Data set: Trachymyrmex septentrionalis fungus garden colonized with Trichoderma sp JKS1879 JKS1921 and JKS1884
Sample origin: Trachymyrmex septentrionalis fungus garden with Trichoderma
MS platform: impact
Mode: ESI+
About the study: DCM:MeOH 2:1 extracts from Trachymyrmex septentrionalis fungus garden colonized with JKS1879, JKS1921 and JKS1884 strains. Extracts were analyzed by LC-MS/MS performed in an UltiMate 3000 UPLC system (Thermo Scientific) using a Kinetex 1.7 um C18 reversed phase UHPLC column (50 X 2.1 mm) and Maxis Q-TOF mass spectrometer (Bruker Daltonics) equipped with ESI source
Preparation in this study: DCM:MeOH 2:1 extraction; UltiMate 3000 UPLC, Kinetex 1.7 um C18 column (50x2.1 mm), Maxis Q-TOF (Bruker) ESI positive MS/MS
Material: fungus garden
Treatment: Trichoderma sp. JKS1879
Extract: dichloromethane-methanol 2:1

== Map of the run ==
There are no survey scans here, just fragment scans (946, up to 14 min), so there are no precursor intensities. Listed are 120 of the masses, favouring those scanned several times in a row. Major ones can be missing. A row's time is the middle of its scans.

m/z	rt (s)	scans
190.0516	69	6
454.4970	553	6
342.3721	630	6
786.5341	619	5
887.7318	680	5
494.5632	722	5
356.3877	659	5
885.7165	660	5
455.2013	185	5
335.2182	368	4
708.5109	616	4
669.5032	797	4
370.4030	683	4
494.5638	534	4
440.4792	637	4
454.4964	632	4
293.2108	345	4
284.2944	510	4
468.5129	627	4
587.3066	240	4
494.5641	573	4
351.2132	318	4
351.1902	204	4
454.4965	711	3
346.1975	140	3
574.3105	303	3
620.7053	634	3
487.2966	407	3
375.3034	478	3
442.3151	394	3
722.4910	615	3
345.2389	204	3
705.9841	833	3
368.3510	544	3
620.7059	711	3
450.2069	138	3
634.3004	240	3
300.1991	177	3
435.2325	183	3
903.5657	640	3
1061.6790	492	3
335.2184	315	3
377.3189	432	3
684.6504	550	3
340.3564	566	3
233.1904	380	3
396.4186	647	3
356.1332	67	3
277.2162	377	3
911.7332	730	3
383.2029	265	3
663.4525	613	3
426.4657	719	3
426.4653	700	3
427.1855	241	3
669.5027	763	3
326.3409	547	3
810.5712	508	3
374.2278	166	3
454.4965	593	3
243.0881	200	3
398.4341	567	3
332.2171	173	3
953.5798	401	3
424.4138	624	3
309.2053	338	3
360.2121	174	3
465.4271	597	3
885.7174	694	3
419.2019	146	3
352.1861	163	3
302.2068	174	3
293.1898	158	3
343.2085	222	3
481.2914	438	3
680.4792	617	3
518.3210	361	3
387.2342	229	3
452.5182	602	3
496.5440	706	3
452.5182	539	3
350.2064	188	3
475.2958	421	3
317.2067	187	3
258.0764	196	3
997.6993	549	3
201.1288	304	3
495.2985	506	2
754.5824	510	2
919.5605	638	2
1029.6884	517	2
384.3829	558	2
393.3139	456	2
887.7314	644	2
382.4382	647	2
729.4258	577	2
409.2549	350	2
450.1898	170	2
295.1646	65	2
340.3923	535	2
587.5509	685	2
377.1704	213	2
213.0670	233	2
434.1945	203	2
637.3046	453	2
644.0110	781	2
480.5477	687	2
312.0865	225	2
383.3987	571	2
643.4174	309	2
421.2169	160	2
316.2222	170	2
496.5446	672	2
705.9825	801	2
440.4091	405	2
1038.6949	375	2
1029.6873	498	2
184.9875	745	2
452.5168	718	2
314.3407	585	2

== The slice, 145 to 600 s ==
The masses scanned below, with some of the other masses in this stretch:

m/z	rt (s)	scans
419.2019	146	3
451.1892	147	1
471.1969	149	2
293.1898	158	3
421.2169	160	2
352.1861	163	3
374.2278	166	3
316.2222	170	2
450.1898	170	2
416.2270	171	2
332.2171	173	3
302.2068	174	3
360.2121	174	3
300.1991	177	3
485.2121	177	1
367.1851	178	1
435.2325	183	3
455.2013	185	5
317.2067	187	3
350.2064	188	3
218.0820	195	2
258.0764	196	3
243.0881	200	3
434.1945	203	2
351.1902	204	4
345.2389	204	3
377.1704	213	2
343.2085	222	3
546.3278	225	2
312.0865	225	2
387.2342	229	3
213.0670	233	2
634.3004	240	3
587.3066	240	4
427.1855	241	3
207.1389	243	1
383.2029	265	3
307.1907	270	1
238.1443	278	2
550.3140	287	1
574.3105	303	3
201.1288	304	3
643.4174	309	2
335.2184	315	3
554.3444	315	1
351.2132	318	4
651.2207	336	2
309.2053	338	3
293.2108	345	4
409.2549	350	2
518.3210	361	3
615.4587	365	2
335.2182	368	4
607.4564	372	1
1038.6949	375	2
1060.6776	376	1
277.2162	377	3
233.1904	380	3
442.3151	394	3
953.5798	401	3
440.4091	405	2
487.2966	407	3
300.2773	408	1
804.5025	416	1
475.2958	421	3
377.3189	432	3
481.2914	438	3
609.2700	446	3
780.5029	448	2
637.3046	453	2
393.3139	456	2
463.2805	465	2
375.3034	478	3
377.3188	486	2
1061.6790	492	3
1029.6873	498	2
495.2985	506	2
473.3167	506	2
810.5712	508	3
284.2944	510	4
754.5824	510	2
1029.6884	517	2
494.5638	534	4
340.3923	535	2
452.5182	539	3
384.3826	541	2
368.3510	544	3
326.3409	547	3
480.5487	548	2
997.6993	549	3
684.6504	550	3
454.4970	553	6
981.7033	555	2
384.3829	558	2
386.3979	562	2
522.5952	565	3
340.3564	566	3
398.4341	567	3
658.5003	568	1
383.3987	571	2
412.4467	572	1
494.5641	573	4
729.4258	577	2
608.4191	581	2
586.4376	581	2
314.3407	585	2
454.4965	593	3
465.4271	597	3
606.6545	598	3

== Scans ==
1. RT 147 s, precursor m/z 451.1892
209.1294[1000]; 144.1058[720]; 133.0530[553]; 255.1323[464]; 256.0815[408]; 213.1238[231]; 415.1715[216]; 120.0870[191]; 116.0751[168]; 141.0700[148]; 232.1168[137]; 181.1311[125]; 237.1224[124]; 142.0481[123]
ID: Losses from the precursor: 2 H2O to 415.1715.

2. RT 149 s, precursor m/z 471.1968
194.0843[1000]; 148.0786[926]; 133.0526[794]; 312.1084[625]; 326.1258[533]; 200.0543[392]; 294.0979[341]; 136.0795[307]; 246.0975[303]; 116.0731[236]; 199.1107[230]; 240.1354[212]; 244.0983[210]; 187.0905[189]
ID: Unknown.

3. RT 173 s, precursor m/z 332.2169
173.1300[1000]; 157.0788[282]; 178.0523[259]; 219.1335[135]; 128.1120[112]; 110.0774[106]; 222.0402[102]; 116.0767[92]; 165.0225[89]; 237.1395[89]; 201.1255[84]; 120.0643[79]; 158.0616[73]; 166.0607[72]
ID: Likely formula C15H29N3O5 ([M+H]+, ion C15H30N3O5+). This scan alone may not settle the call. (p = 0.77).
Assigned peaks:
m/z 219.1335 C9H19N2O4+ (loss of C6H11NO)
m/z 201.1255 C9H17N2O3+ (loss of C6H13NO2)
m/z 173.1300 C8H17N2O2+ (loss of C7H13NO3)
m/z 158.0616 C10H8NO+
Ranked candidates for C15H29N3O5 [M+H]+:
Ser-Leu-Leu, CC(C)CC(NC(=O)C(CC(C)C)NC(=O)C(N)CO)C(=O)O, p=11%
Ser-Ile-Ile, CCC(C)C(NC(=O)C(NC(=O)C(N)CO)C(C)CC)C(=O)O, p=8%
Thr-Val-Leu, CC(C)CC(NC(=O)C(NC(=O)C(N)C(C)O)C(C)C)C(=O)O, p=7%
Ser-Ile-Leu, CCC(C)C(NC(=O)C(N)CO)C(=O)NC(CC(C)C)C(=O)O, p=6%
Ser-Leu-Ile, CCC(C)C(NC(=O)C(CC(C)C)NC(=O)C(N)CO)C(=O)O, p=5%
something else, p=63%

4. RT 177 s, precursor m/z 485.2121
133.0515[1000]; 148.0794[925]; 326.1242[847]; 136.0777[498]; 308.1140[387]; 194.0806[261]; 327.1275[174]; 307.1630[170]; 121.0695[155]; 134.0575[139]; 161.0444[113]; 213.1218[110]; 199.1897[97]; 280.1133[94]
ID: Low-mass fragments fit 136.0777 C8H10NO+. Commonly read as 136.0777 (tyrosine immonium), though other structures fit.

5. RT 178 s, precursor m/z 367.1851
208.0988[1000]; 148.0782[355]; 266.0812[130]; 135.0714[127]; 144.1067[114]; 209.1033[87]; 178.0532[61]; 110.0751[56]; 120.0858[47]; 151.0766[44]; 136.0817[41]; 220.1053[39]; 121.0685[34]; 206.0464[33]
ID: Likely formula C18H26N2O6 ([M+H]+, ion C18H27N2O6+). (p = 0.86).
Assigned peaks:
m/z 266.0812 C13H14O6+•
m/z 208.0988 C11H14NO3+ (loss of C7H13NO3)
m/z 151.0766 C9H11O2+

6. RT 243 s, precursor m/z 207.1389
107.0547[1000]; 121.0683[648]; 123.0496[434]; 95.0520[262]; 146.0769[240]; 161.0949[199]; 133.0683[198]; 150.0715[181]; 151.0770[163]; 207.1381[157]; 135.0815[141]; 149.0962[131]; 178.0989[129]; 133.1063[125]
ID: Tentative composition C13H19O2+. This spectrum alone may not be enough to confirm it. Much of the strong signal is not assigned to this ion.

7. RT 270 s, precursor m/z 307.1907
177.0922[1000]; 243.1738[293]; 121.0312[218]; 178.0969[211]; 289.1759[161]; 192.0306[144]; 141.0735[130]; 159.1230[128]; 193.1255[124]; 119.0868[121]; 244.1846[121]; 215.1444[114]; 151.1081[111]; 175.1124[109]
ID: Likely formula C18H26O4 ([M+H]+, ion C18H27O4+). (p = 0.81).
Assigned peaks:
m/z 244.1846 C17H24O+•
m/z 243.1738 C17H23O+ (loss of CH2O2 + H2O)
m/z 215.1444 C15H19O+ (loss of C3H8O3)
m/z 177.0922 C11H13O2+ (loss of C7H14O2)
m/z 175.1124 C12H15O+ (loss of C6H12O3)
m/z 119.0868 C9H11+ (loss of C9H16O4)

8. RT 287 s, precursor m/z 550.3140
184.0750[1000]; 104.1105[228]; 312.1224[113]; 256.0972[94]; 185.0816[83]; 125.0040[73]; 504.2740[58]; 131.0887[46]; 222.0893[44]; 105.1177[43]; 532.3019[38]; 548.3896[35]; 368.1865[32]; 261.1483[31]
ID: Tentatively the lipid LPC 18:3;O2 (C26H48NO9P, [M+H]+). (p = 0.55).
Assigned peaks:
m/z 504.2740 C24H43NO8P+ (loss of C2H6O)
m/z 312.1224 C11H23NO7P+
m/z 222.0893 C8H17NO4P+
m/z 185.0816 C9H13O4+
m/z 184.0750 C5H15NO4P+

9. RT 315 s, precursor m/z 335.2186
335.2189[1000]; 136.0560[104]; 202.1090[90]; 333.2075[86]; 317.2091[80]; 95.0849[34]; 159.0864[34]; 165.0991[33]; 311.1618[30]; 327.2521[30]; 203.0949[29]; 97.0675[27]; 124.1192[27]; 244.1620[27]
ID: Tentative composition C18H32NaO4+. This scan alone may not settle the call.

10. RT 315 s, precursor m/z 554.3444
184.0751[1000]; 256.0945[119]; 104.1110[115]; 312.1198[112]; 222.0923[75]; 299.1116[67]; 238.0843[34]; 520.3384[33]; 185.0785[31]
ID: Likely formula C26H52NO9P ([M+H]+, ion C26H53NO9P+). (p = 0.98). Class: Glycerophospholipids.
Assigned peaks:
m/z 256.0945 C8H19NO6P+
m/z 222.0923 C15H12NO+
m/z 184.0751 C5H15NO4P+
Ranked candidates for C26H52NO9P [M+H]+:
CC(=O)OC(COCCCCCCCCCCCCCCCC(=O)O)COP(=O)([O-])OCC[N+](C)(C)C, p=24%
CCCCCCCCC1OC1CCCCCCCC(=O)OCC(COP(=O)([O-])OCC[N+](C)(C)C)OO (in silico), p=5%
something else, p=71%

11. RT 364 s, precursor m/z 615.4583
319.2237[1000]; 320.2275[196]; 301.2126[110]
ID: The ion is C36H64NaO6+. (p = 0.96). Class: Fatty Acyls.
Assigned peaks:
m/z 319.2237 C18H32NaO3+

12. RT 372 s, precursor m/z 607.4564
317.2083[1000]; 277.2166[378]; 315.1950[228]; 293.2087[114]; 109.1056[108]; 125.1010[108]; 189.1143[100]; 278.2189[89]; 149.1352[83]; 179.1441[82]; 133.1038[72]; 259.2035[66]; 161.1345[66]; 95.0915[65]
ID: The ion is C36H63O7+. Another ion of the same compound would help confirm this.

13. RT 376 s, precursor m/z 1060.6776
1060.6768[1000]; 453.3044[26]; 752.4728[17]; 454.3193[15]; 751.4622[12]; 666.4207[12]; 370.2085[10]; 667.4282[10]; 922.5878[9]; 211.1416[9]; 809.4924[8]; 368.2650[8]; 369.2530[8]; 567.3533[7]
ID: Likely formula C50H91N11O12 ([M+Na]+, ion C50H91N11NaO12+). (p = 0.90) Class: Polypeptides. Another ion of the same compound would help confirm this.

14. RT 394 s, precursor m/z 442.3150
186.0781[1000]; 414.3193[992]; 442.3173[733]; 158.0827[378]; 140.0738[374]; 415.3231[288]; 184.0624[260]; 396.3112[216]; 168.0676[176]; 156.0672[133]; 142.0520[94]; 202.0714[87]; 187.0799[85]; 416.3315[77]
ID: The ion is C24H44NO6+. (p = 0.98).
Assigned peaks:
m/z 442.3173 C24H44NO6+ precursor
m/z 396.3112 C23H42NO4+ (loss of CH2O2)
m/z 202.0714 C8H12NO5+
m/z 186.0781 C8H12NO4+
m/z 184.0624 C8H10NO4+
m/z 168.0676 C8H10NO3+
m/z 158.0827 C7H12NO3+
m/z 156.0672 C7H10NO3+

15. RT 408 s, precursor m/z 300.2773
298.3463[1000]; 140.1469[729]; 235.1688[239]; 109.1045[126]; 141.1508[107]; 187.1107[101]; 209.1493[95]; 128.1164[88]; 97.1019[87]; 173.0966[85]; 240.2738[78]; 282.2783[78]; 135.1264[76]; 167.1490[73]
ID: Low-mass fragments fit 97.1019 C7H13+.

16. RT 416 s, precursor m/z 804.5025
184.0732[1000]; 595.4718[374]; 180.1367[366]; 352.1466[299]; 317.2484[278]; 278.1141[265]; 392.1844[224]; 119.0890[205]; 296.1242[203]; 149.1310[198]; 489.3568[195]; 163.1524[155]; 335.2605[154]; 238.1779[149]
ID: Unassigned.

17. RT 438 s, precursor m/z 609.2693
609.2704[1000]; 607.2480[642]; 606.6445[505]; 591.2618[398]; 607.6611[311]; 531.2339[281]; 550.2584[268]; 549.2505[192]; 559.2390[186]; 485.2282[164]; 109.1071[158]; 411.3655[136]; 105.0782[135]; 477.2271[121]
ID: Tentative composition C35H37N4O6+.

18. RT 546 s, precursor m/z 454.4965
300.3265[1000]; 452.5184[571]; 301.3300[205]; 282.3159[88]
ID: Tentative composition C30H64NO+. (p = 0.81).
Assigned peaks:
m/z 300.3265 C19H42NO+ (loss of C11H22)
m/z 282.3159 C19H40N+ (loss of C11H24O)

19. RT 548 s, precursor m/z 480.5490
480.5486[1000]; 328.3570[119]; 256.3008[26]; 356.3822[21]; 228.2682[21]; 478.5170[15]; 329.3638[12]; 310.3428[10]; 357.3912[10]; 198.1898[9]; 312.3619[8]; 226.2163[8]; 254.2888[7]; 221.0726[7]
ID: Tentative composition C33H70N+. This scan alone may not settle the call.

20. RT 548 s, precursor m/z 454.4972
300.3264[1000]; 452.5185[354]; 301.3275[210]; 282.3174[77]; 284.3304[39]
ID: Tentative composition C30H64NO+. (p = 0.81).
Assigned peaks:
m/z 300.3264 C19H42NO+ (loss of C11H22)
m/z 282.3174 C19H40N+ (loss of C11H24O)

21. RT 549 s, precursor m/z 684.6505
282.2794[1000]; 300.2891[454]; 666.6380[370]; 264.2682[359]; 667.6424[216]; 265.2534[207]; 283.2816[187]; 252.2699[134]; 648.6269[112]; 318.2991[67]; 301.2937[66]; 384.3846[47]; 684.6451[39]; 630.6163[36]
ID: Tentatively the lipid Cer 42:0;O4 (C42H85NO5, [M+H]+). (p = 0.53).
Assigned peaks:
m/z 666.6380 C42H84NO4+ (loss of H2O)
m/z 384.3846 C24H50NO2+
m/z 300.2891 C18H38NO2+
m/z 282.2794 C18H36NO+
m/z 265.2534 C18H33O+
m/z 264.2682 C18H34N+
m/z 252.2699 C17H34N+

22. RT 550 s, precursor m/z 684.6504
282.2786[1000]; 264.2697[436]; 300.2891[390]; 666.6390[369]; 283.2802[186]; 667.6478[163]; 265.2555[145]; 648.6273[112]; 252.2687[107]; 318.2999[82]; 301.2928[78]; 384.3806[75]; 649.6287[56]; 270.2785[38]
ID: Tentatively the lipid Cer 42:0;O4 (C42H85NO5, [M+H]+). (p = 0.53).
Assigned peaks:
m/z 666.6390 C42H84NO4+ (loss of H2O)
m/z 318.2999 C18H40NO3+
m/z 300.2891 C18H38NO2+
m/z 282.2786 C18H36NO+
m/z 265.2555 C18H33O+
m/z 264.2697 C18H34N+
m/z 252.2687 C17H34N+

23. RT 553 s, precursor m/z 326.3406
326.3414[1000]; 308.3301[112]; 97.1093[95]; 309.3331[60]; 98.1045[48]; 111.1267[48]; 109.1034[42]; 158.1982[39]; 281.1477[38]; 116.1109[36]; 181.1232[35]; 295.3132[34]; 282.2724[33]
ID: Tentative composition C21H44NO+.

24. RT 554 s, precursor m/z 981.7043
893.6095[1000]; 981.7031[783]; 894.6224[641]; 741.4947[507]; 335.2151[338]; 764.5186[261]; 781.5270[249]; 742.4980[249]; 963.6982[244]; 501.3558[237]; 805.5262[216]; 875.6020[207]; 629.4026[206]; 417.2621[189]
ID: Losses from the precursor: H2O to 963.6982.

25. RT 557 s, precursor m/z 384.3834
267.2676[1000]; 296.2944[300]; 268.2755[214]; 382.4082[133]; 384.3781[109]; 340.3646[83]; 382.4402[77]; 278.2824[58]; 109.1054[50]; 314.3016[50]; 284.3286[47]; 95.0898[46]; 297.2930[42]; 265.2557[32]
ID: Likely formula C24H49NO2 ([M+H]+, ion C24H50NO2+). (p = 0.73).
Assigned peaks:
m/z 296.2944 C19H38NO+ (loss of C5H12O)
m/z 267.2676 C18H35O+ (loss of C6H15NO)
Ranked candidates for C24H49NO2 [M+H]+:
4-methyl-2-(octadecylamino)pentanoic acid, CCCCCCCCCCCCCCCCCCNC(CC(C)C)C(=O)O, p=11%
CCCCCCCCCCCCCCCCCC(=O)NCCCCCCO (in silico), p=5%
3-methyl-2-(octadecylamino)pentanoic acid, CCCCCCCCCCCCCCCCCCNC(C(=O)O)C(C)CC, p=3%
something else, p=81%

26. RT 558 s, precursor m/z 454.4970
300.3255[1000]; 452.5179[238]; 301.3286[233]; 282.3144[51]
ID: Tentative composition C30H64NO+. (p = 0.81).
Assigned peaks:
m/z 300.3255 C19H42NO+ (loss of C11H22)

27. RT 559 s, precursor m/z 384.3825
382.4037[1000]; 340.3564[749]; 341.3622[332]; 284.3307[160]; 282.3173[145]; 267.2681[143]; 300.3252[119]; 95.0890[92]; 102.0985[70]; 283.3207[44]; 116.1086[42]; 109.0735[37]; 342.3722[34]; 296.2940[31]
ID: The ion is C24H50NO2+. This scan alone may not settle the call.

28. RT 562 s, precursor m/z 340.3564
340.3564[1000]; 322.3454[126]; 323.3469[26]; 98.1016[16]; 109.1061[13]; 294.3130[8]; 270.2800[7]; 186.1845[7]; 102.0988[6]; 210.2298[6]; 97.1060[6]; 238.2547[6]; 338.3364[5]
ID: The ion is C22H46NO+. This scan alone may not settle the call.

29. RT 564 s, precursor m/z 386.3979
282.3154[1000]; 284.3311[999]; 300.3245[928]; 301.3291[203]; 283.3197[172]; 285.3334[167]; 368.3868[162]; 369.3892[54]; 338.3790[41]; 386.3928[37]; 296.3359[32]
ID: Tentative composition C24H52NO2+. Another ion of the same compound would help confirm this. (p = 0.66).
Assigned peaks:
m/z 338.3790 C23H48N+ (loss of CH4O2)
m/z 284.3311 C19H42N+ (loss of C5H10O2)
m/z 282.3154 C19H40N+ (loss of C5H12O2)

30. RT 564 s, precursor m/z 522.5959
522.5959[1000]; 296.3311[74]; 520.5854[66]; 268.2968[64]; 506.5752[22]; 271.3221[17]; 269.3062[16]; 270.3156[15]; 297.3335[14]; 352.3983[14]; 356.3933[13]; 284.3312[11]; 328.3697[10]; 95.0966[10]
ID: The ion is C36H76N+.

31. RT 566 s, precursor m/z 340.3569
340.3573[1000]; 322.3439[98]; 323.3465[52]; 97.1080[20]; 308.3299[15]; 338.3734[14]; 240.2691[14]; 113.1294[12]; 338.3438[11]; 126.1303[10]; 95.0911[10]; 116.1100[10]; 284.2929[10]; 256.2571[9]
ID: The ion is C22H46NO+.

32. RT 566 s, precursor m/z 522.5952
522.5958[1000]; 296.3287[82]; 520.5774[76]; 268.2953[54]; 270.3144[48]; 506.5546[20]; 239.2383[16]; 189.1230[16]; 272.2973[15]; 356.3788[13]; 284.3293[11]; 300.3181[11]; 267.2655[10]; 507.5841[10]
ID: Tentative composition C36H76N+.

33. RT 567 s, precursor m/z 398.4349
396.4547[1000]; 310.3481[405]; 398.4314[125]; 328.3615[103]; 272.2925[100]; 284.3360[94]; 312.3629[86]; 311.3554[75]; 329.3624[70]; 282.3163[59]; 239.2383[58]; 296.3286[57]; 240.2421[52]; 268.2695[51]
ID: Tentative composition C26H56NO+.

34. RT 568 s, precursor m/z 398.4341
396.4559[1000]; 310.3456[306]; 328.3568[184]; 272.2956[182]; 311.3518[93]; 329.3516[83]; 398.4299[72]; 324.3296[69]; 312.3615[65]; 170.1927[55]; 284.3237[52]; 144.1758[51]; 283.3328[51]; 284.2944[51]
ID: Tentative composition C26H56NO+. This scan alone may not settle the call.

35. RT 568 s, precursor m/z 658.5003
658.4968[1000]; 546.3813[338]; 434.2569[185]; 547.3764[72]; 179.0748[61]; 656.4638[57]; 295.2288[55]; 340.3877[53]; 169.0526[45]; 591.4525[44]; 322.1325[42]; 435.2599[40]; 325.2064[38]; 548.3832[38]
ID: Formula candidates: C40H68NO6+ 0.12.

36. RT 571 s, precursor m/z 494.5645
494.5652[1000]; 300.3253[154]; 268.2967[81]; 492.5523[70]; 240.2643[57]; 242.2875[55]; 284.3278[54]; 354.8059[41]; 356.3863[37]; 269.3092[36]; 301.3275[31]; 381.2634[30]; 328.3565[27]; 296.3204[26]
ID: Tentative composition C34H72N+.

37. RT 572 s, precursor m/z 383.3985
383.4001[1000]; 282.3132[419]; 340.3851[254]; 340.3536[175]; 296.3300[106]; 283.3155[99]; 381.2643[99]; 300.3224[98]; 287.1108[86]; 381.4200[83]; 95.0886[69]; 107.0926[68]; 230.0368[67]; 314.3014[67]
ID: Tentative composition C24H51N2O+. This scan alone may not settle the call.

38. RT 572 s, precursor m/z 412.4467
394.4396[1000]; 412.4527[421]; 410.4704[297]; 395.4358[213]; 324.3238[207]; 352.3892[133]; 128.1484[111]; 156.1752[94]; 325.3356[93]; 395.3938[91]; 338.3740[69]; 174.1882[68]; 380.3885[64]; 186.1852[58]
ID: Losses from the precursor: H2O to 394.4396. Low-mass fragments fit 156.1752 C10H22N+.

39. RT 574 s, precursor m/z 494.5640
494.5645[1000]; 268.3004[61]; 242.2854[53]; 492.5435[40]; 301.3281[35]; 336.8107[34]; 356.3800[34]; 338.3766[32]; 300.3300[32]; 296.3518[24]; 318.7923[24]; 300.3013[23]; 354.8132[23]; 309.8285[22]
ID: Tentative composition C34H72N+.

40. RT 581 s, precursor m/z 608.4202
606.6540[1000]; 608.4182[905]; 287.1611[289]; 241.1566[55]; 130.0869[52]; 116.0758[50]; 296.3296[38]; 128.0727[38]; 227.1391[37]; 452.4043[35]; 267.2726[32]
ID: Tentative composition C36H60NNaO3P+. Another ion of the same compound would help confirm this.

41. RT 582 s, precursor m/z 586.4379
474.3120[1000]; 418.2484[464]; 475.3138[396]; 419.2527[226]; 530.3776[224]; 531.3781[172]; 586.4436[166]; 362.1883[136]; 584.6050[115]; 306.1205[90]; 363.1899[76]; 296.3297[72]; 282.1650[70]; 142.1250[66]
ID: Tentative composition C36H61NO3P+. This scan alone may not settle the call.

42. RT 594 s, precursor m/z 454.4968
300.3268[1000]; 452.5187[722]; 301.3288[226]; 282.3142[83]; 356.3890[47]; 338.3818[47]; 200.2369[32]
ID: Tentative composition C30H64NO+. (p = 0.81).
Assigned peaks:
m/z 356.3890 C23H50NO+ (loss of C7H14)
m/z 338.3818 C23H48N+ (loss of C7H16O)
m/z 300.3268 C19H42NO+ (loss of C11H22)

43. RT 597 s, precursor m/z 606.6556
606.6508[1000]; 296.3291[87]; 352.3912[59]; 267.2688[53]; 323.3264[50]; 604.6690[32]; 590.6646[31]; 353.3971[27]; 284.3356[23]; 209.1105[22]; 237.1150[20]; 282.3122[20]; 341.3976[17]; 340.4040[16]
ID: Likely siloxane background ion. This scan alone may not settle the call. (p = 0.93)

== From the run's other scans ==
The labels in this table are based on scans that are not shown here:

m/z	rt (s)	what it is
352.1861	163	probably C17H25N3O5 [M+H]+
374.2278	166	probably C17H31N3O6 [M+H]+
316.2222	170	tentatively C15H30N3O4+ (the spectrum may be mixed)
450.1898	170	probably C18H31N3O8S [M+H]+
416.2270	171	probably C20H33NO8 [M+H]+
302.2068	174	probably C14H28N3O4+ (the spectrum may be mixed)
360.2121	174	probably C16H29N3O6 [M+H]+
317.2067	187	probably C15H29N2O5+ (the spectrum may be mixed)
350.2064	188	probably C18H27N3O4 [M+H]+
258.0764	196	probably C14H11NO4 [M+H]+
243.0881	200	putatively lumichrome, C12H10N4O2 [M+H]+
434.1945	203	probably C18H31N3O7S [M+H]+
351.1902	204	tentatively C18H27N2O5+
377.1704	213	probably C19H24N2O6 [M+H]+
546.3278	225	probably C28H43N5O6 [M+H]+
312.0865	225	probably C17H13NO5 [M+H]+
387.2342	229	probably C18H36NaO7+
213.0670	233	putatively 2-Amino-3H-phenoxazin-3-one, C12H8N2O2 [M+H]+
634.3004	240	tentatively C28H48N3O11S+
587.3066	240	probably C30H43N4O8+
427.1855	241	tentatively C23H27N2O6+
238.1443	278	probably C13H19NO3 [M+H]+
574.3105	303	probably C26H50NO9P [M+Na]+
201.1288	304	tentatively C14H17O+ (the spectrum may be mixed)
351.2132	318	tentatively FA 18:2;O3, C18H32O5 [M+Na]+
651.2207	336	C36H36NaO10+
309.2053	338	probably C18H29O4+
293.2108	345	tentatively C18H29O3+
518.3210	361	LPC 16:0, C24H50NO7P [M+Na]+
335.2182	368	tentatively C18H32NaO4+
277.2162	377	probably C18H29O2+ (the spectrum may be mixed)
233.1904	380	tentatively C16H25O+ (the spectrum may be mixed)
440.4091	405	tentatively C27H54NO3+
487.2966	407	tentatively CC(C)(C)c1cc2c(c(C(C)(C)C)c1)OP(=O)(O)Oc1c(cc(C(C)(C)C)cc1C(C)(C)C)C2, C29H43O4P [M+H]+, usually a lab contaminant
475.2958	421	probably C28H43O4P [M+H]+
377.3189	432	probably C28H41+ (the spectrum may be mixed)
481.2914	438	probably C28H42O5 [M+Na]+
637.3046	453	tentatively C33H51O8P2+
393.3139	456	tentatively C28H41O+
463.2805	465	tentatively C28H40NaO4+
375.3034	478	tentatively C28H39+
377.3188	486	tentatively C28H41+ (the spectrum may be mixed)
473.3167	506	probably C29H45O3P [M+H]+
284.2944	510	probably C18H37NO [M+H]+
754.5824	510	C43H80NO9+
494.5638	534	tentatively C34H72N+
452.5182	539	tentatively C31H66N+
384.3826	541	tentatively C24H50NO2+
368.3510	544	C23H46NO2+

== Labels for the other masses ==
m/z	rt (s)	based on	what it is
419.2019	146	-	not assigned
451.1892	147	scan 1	not assigned
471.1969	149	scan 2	not assigned
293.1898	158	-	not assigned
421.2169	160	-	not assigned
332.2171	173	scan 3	probably C15H29N3O5 [M+H]+
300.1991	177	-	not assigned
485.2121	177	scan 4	not assigned
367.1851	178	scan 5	probably C18H26N2O6 [M+H]+
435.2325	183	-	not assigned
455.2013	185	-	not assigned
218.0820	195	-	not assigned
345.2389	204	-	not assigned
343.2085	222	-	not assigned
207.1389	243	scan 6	tentatively C13H19O2+ (the spectrum may be mixed)
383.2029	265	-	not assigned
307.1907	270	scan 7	probably C18H26O4 [M+H]+
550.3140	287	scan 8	tentatively LPC 18:3;O2, C26H48NO9P [M+H]+
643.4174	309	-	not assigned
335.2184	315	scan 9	tentatively C18H32NaO4+
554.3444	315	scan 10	probably C26H52NO9P [M+H]+
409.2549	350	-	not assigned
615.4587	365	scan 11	C36H64NaO6+
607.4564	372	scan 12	probably C36H63O7+
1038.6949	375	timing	probably [M+H]+ of the molecule that gives 1060.6776 (C50H91N11O12)
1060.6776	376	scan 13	probably C50H91N11O12 [M+Na]+
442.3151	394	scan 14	C24H44NO6+
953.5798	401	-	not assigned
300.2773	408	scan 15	not assigned
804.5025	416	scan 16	not assigned
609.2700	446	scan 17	tentatively C35H37N4O6+
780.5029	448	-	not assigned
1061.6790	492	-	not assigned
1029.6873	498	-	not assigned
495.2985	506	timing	probably [M+Na]+ of the molecule that gives 473.3167 (C29H45O3P)
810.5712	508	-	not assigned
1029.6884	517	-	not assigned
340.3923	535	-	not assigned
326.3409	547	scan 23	tentatively C21H44NO+
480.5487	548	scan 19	tentatively C33H70N+
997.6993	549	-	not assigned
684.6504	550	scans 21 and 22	tentatively Cer 42:0;O4, C42H85NO5 [M+H]+
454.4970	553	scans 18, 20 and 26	tentatively C30H64NO+
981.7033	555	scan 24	not assigned
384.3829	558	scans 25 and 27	probably C24H49NO2 [M+H]+
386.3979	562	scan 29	tentatively C24H52NO2+
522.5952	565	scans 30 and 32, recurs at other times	probably C36H76N+ (perhaps background, or a peak's tail)
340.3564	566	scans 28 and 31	probably C22H46NO+
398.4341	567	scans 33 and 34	tentatively C26H56NO+
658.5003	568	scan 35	not assigned
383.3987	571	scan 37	tentatively C24H51N2O+
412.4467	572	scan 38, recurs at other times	not assigned (perhaps background, or a peak's tail)
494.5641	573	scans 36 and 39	tentatively C34H72N+
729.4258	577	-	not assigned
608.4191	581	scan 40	tentatively C36H60NNaO3P+
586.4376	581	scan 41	tentatively C36H61NO3P+
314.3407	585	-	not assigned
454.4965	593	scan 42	tentatively C30H64NO+
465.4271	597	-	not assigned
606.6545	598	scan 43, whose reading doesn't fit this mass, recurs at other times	not assigned (perhaps background, or a peak's tail)

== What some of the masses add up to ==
- At 376 s, 2 masses probably come from one molecule, C50H91N11O12: 1060.6776 [M+Na]+ and 1038.6949 [M+H]+.
- At 506 s, 2 masses probably come from one molecule, C29H45O3P: 473.3167 [M+H]+ and 495.2985 [M+Na]+.